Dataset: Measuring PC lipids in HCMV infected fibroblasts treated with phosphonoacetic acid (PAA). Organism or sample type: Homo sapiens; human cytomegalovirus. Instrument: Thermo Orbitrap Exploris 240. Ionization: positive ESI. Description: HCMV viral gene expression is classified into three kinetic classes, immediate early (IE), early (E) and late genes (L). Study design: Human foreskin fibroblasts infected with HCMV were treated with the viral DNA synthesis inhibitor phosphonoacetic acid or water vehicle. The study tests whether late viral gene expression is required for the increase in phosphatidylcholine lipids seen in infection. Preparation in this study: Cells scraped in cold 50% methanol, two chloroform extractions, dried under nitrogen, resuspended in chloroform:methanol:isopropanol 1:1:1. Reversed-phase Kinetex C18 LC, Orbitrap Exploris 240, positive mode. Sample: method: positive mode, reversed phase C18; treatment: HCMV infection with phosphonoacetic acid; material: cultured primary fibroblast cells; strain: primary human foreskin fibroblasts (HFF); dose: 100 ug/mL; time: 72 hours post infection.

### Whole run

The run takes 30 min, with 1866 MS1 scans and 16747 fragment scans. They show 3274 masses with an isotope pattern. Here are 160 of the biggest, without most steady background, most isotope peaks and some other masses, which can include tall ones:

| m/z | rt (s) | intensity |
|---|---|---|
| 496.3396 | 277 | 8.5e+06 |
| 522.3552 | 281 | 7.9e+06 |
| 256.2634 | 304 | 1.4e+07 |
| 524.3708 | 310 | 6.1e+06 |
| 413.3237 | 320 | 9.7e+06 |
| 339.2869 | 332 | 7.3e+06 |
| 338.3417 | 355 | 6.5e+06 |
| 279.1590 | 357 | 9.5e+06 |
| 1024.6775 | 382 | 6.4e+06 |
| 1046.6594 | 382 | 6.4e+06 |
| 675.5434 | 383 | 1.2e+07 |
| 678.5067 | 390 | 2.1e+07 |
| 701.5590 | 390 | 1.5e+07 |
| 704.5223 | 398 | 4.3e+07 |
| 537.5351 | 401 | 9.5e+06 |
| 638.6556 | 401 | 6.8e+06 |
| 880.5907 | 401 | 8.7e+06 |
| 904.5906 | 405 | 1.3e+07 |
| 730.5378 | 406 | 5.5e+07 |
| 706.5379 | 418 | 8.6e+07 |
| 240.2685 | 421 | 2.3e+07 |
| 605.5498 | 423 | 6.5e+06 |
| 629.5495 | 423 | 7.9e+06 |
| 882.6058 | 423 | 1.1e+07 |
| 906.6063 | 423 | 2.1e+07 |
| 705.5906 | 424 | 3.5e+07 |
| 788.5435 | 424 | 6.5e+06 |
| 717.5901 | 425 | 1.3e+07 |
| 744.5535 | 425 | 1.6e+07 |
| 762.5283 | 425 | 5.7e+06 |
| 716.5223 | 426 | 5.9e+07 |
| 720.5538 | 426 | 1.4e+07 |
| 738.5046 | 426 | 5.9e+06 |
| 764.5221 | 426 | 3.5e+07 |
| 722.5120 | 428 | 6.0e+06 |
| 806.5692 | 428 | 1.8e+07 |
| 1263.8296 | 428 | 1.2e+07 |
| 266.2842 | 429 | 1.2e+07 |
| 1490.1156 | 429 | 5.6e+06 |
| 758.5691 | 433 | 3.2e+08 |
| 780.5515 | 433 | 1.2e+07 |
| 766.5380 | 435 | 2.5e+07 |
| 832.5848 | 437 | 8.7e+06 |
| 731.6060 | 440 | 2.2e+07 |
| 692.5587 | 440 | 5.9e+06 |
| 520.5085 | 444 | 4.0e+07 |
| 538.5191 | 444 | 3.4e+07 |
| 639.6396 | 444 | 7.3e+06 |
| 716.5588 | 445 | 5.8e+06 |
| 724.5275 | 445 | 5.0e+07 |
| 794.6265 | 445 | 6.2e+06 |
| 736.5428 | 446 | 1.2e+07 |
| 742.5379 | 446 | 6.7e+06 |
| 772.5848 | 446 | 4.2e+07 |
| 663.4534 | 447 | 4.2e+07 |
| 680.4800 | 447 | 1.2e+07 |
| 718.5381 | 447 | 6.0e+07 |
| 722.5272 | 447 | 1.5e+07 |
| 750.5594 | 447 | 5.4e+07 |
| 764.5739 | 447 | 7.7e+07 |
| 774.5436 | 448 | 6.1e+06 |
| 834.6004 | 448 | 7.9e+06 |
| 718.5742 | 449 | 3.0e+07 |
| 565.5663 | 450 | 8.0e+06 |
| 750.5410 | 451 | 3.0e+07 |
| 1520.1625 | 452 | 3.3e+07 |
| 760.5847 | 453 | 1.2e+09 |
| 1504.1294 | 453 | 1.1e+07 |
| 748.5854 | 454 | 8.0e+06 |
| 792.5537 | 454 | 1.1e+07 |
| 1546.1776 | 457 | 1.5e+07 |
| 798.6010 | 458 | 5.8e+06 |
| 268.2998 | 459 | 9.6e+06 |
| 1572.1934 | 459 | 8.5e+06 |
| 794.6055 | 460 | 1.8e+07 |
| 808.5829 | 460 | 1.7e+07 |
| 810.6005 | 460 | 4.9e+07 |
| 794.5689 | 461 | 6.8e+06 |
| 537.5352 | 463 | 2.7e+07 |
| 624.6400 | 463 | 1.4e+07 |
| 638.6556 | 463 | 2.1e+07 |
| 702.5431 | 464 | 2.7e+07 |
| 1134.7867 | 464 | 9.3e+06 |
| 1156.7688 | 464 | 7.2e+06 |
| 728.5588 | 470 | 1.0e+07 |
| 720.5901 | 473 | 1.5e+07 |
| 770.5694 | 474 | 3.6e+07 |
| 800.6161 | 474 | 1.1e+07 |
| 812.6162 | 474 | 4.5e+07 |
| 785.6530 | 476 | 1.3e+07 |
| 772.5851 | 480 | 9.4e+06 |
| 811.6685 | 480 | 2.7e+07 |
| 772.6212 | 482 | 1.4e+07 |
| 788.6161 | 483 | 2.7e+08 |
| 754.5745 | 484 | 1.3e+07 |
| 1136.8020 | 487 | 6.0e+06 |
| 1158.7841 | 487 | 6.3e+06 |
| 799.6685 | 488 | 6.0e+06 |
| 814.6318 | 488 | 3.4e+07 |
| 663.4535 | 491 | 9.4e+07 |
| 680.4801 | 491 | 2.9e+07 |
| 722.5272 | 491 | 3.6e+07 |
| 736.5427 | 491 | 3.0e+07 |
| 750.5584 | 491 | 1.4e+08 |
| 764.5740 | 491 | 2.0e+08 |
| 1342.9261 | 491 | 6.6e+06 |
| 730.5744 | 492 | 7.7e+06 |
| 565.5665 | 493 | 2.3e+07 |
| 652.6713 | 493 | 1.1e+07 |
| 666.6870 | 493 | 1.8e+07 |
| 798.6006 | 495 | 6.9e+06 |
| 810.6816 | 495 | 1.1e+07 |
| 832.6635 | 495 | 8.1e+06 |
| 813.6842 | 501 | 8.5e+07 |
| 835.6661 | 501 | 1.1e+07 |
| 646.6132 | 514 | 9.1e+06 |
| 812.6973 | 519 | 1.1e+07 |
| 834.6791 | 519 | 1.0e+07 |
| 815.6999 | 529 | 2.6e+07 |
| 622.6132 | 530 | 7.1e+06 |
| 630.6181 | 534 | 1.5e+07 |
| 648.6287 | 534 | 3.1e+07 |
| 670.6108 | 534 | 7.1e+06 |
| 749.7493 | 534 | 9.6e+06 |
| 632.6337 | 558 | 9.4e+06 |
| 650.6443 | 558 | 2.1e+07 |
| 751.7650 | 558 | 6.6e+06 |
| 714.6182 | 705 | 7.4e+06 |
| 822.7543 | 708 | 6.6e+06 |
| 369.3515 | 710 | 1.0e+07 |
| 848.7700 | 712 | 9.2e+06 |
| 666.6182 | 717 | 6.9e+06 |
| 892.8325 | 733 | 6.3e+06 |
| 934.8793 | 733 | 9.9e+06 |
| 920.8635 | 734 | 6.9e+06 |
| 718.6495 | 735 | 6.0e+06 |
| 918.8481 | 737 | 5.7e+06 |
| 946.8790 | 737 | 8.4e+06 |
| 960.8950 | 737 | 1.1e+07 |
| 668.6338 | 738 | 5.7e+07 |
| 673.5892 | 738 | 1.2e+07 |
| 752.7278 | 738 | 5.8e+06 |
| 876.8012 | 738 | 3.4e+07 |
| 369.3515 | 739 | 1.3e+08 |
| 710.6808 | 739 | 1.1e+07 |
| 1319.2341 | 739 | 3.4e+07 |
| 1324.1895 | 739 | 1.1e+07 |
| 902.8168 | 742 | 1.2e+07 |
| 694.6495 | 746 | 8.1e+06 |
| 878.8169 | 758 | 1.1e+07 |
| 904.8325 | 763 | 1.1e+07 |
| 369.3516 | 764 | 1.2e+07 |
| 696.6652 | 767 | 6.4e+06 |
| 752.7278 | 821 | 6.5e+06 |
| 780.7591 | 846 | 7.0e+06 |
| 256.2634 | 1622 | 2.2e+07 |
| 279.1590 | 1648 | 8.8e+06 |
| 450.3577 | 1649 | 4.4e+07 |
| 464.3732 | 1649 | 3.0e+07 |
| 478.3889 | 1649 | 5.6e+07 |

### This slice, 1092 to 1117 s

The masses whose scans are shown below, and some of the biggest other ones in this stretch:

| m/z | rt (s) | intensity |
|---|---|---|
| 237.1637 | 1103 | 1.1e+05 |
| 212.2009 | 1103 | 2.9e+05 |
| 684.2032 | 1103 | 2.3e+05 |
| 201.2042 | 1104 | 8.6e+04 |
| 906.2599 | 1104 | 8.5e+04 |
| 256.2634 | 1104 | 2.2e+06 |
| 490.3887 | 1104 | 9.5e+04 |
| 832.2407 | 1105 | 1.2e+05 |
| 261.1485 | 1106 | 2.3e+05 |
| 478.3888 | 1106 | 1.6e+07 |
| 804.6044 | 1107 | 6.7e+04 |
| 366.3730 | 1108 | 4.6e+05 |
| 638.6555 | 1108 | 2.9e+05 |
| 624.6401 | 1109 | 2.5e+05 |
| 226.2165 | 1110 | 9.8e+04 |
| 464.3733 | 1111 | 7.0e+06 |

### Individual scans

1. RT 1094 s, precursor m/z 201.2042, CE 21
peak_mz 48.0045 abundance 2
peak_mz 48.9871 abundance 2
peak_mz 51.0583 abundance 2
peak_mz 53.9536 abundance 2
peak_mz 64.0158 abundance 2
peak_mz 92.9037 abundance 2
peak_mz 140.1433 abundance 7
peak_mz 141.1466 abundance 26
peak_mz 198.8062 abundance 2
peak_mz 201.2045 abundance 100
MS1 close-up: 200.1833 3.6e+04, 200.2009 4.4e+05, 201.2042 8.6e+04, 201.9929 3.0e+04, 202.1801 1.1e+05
Ion formula C12H26NO+; adduct and structure open. What was isolated is the M+1 isotope of that ion.

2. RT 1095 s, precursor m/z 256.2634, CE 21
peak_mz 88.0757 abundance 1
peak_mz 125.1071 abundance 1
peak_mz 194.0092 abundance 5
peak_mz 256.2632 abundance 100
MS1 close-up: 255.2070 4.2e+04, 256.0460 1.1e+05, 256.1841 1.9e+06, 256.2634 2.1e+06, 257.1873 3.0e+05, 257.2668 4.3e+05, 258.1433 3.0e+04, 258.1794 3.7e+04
Ion formula C16H34NO+; adduct and structure open. May be an in-source fragment.

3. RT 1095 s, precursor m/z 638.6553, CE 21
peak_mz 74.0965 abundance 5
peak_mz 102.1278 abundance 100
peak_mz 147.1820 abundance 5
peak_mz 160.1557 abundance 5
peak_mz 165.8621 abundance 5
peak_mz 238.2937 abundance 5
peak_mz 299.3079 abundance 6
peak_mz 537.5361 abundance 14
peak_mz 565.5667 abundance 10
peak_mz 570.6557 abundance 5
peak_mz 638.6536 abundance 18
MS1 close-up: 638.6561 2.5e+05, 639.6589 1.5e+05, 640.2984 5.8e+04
Tentative formulas, best first: C40H84N3O2+, score 0.26.

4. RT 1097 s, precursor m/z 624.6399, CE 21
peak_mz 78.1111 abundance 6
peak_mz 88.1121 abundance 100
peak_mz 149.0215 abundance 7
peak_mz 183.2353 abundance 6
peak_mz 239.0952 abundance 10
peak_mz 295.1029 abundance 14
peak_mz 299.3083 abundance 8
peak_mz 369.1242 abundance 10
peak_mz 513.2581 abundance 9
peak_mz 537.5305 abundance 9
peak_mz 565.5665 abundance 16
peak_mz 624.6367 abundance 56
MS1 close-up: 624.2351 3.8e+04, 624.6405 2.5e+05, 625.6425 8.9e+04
Tentative formulas, best first: C39H82N3O2+, score 0.13. Precursor loses C3H9N to 565.5665.

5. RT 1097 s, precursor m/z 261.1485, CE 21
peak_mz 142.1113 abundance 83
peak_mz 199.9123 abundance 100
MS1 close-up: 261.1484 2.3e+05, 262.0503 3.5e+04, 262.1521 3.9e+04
Ion formula C16H21O3+; adduct and structure open. Another ion of the same compound would help confirm this.

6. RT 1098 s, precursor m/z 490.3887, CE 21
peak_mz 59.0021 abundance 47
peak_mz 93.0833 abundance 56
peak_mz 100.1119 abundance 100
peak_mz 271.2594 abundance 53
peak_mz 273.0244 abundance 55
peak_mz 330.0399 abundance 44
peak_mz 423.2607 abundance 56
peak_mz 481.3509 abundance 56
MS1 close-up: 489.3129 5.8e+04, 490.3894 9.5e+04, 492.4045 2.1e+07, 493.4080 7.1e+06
Best ion formula, uncertain: C30H52NO4+. Some main peaks are unassigned, so the spectrum may be mixed.

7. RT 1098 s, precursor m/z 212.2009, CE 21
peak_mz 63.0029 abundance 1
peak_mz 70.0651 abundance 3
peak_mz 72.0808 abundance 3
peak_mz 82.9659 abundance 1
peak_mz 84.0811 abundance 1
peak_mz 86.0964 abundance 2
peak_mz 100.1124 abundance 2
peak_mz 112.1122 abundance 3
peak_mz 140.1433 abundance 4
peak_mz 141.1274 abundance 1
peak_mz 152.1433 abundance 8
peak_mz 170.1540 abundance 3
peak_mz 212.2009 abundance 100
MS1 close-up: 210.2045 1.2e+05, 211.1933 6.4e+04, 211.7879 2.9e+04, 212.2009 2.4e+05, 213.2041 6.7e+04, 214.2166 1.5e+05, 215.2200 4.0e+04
Ion formula C13H26NO+; adduct and structure open. (p = 0.99).
Assigned peaks:
  70.0651 C4H8N+
  72.0808 C4H10N+
  84.0811 C5H10N+
  86.0964 C5H12N+
  100.1124 C6H14N+
  112.1122 C7H14N+
  140.1433 C9H18N+
  141.1274 C9H17O+
  152.1433 C10H18N+
  170.1540 C10H20NO+
  212.2009 C13H26NO+ (precursor)

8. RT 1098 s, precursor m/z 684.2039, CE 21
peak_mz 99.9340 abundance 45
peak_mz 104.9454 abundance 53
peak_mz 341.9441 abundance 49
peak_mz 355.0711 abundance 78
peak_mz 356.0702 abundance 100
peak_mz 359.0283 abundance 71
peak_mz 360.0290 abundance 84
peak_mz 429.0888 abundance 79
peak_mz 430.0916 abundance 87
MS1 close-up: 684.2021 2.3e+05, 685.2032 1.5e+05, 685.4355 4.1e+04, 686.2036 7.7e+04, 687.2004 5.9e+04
Reads as siloxane background ion. (p = 0.95)

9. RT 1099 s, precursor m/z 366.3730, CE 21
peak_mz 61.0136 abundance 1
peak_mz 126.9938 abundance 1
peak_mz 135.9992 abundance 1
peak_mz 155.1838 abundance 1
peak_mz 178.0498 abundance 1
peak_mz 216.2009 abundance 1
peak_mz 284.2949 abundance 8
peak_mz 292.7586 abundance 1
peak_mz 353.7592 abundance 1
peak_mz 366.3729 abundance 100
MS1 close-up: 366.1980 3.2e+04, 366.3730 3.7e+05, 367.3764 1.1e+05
Best ion formula, uncertain: C24H48NO+. (p = 0.51).
Candidates for C24H47NO [M+H]+, with the chance of each:
  N-cyclohexyloctadecanamide, CCCCCCCCCCCCCCCCCC(=O)NC1CCCCC1 12%
  something else 88%
Assigned peaks:
  284.2949 C18H38NO+
  366.3729 C24H48NO+ (precursor)

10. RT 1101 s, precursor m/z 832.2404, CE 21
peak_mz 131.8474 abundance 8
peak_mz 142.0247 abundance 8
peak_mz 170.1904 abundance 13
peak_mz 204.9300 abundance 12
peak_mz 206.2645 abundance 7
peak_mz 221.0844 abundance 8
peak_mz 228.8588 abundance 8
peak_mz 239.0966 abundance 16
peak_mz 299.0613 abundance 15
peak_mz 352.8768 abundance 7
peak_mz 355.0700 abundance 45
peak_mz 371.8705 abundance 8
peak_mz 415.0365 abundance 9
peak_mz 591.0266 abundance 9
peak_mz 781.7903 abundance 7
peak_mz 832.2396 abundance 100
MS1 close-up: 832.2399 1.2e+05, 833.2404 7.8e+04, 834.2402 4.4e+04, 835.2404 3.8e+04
Reads as siloxane background ion. This scan alone may not settle the call. (p = 0.93)

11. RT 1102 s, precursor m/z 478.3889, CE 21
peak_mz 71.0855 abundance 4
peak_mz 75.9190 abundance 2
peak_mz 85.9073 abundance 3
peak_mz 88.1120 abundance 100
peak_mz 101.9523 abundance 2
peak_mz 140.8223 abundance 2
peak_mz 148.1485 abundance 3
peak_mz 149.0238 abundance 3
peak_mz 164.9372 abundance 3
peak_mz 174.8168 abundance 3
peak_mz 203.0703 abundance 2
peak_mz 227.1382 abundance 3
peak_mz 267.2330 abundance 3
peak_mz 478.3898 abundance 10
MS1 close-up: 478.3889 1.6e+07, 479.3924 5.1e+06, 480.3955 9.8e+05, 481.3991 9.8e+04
Best ion formula, uncertain: C29H52NO4+. (p = 0.74).
Assigned peaks:
  71.0855 C5H11+
  88.1120 C5H14N+
  478.3898 C29H52NO4+ (precursor)

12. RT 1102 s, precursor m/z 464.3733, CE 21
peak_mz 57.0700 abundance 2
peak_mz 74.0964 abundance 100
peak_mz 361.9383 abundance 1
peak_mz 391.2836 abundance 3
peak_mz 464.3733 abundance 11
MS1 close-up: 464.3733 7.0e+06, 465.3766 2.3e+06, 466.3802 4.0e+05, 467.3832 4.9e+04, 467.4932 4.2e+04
Best ion formula, uncertain: C28H50NO4+. (p = 0.71).
Assigned peaks:
  74.0964 C4H12N+
  464.3733 C28H50NO4+ (precursor)

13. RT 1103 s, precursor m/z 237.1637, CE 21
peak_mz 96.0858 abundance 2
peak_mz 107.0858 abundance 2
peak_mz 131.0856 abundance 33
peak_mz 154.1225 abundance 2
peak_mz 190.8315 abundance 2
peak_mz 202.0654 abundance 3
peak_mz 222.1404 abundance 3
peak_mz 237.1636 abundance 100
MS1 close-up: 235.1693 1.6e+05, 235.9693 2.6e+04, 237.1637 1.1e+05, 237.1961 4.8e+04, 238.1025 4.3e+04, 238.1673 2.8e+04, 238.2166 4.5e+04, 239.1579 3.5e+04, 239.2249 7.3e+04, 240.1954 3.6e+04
Ion formula C18H21+; adduct and structure open. (p = 0.99).
Assigned peaks:
  107.0858 C8H11+
  131.0856 C10H11+
  237.1636 C18H21+ (precursor)

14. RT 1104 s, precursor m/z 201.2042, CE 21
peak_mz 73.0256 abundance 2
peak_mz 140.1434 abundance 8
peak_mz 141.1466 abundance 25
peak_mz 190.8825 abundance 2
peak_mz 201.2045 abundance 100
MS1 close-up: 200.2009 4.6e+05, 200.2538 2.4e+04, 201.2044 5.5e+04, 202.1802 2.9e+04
Ion formula C12H26NO+; adduct and structure open. What was isolated is the M+1 isotope of that ion.

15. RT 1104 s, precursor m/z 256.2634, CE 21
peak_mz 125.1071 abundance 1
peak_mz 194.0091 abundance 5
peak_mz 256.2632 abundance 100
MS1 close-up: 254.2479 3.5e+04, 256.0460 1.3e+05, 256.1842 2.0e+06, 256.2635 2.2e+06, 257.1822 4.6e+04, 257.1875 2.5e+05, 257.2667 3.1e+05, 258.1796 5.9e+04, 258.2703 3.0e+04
Ion formula C16H34NO+; adduct and structure open. May be an in-source fragment.

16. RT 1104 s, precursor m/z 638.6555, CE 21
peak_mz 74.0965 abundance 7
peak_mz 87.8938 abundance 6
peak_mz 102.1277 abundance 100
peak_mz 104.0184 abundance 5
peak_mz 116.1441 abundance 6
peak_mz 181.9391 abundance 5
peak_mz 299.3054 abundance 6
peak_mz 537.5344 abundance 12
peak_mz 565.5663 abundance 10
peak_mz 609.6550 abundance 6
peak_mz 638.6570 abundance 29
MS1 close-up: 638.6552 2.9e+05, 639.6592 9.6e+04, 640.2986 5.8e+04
Tentative formulas, best first: C40H84N3O2+, score 0.49.

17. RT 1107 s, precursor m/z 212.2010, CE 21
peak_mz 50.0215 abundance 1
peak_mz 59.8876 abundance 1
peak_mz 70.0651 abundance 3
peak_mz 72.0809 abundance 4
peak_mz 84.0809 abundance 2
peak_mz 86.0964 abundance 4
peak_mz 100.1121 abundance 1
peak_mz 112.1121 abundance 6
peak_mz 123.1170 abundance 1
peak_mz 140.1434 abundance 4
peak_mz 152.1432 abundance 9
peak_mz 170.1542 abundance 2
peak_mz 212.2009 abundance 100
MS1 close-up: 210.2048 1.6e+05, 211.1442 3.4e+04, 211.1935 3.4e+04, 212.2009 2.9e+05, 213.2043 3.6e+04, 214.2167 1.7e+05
Ion formula C13H26NO+; adduct and structure open. (p = 0.99).
Assigned peaks:
  70.0651 C4H8N+
  72.0809 C4H10N+
  84.0809 C5H10N+
  86.0964 C5H12N+
  100.1121 C6H14N+
  112.1121 C7H14N+
  123.1170 C9H15+
  140.1434 C9H18N+
  152.1432 C10H18N+
  170.1542 C10H20NO+
  212.2009 C13H26NO+ (precursor)

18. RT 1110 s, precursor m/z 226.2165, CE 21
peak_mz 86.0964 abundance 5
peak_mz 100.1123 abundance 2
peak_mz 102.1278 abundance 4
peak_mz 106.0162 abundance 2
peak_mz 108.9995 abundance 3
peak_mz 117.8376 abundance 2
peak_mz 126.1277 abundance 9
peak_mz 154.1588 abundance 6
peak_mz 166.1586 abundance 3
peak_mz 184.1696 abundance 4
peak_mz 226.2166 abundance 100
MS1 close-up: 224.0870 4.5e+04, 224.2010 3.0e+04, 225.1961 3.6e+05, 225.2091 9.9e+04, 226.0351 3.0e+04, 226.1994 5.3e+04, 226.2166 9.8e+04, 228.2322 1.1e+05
Best ion formula, uncertain: C14H28NO+. (p = 0.84).
Assigned peaks:
  86.0964 C5H12N+
  100.1123 C6H14N+
  102.1278 C6H16N+
  126.1277 C8H16N+
  154.1588 C10H20N+
  166.1586 C11H20N+
  184.1696 C11H22NO+
  226.2166 C14H28NO+ (precursor)

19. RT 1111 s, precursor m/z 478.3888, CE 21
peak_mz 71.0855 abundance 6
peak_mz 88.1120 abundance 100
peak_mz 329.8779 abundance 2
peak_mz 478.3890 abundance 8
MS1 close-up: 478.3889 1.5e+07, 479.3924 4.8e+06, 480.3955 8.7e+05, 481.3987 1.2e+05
Ion formula C29H52NO4+; adduct and structure open. (p = 0.91). Class: Steroids and steroid derivatives.
Assigned peaks:
  71.0855 C5H11+
  88.1120 C5H14N+
  478.3890 C29H52NO4+ (precursor)

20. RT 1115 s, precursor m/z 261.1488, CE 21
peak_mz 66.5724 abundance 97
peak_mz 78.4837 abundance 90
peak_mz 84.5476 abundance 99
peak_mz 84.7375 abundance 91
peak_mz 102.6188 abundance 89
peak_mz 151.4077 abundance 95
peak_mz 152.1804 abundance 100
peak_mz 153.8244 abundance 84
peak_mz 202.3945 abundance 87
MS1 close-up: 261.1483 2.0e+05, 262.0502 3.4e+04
Best ion formula, uncertain: C16H21O3+. Another ion of the same compound would help confirm this. Some main peaks are unassigned, so the spectrum may be mixed.

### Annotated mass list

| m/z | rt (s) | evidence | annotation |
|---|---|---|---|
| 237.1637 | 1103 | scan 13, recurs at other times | C18H21+ (perhaps background, or a peak's tail) |
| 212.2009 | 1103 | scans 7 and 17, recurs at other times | C13H26NO+ (perhaps background, or a peak's tail) |
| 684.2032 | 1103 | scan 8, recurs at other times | probably a siloxane background ion (perhaps background, or a peak's tail) |
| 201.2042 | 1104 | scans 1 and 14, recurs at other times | perhaps an isotope peak of C12H26NO+ (perhaps background, or a peak's tail) |
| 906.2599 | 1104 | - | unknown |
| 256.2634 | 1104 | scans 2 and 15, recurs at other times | probably C16H34NO+ (perhaps background, or a peak's tail) |
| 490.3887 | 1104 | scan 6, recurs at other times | tentatively C30H52NO4+ (the spectrum may be mixed) (perhaps background, or a peak's tail) |
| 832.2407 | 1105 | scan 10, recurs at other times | probably a siloxane background ion (perhaps background, or a peak's tail) |
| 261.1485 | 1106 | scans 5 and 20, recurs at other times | probably C16H21O3+ (perhaps background, or a peak's tail) |
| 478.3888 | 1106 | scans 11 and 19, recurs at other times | tentatively C29H52NO4+ (perhaps background, or a peak's tail) |
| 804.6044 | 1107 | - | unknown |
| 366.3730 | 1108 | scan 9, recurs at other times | tentatively C24H48NO+ (perhaps background, or a peak's tail) |
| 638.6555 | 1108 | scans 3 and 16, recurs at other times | unknown (perhaps background, or a peak's tail) |
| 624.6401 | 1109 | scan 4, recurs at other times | unknown (perhaps background, or a peak's tail) |
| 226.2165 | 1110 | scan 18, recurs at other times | tentatively C14H28NO+ (perhaps background, or a peak's tail) |
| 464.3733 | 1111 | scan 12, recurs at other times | tentatively C28H50NO4+ (perhaps background, or a peak's tail) |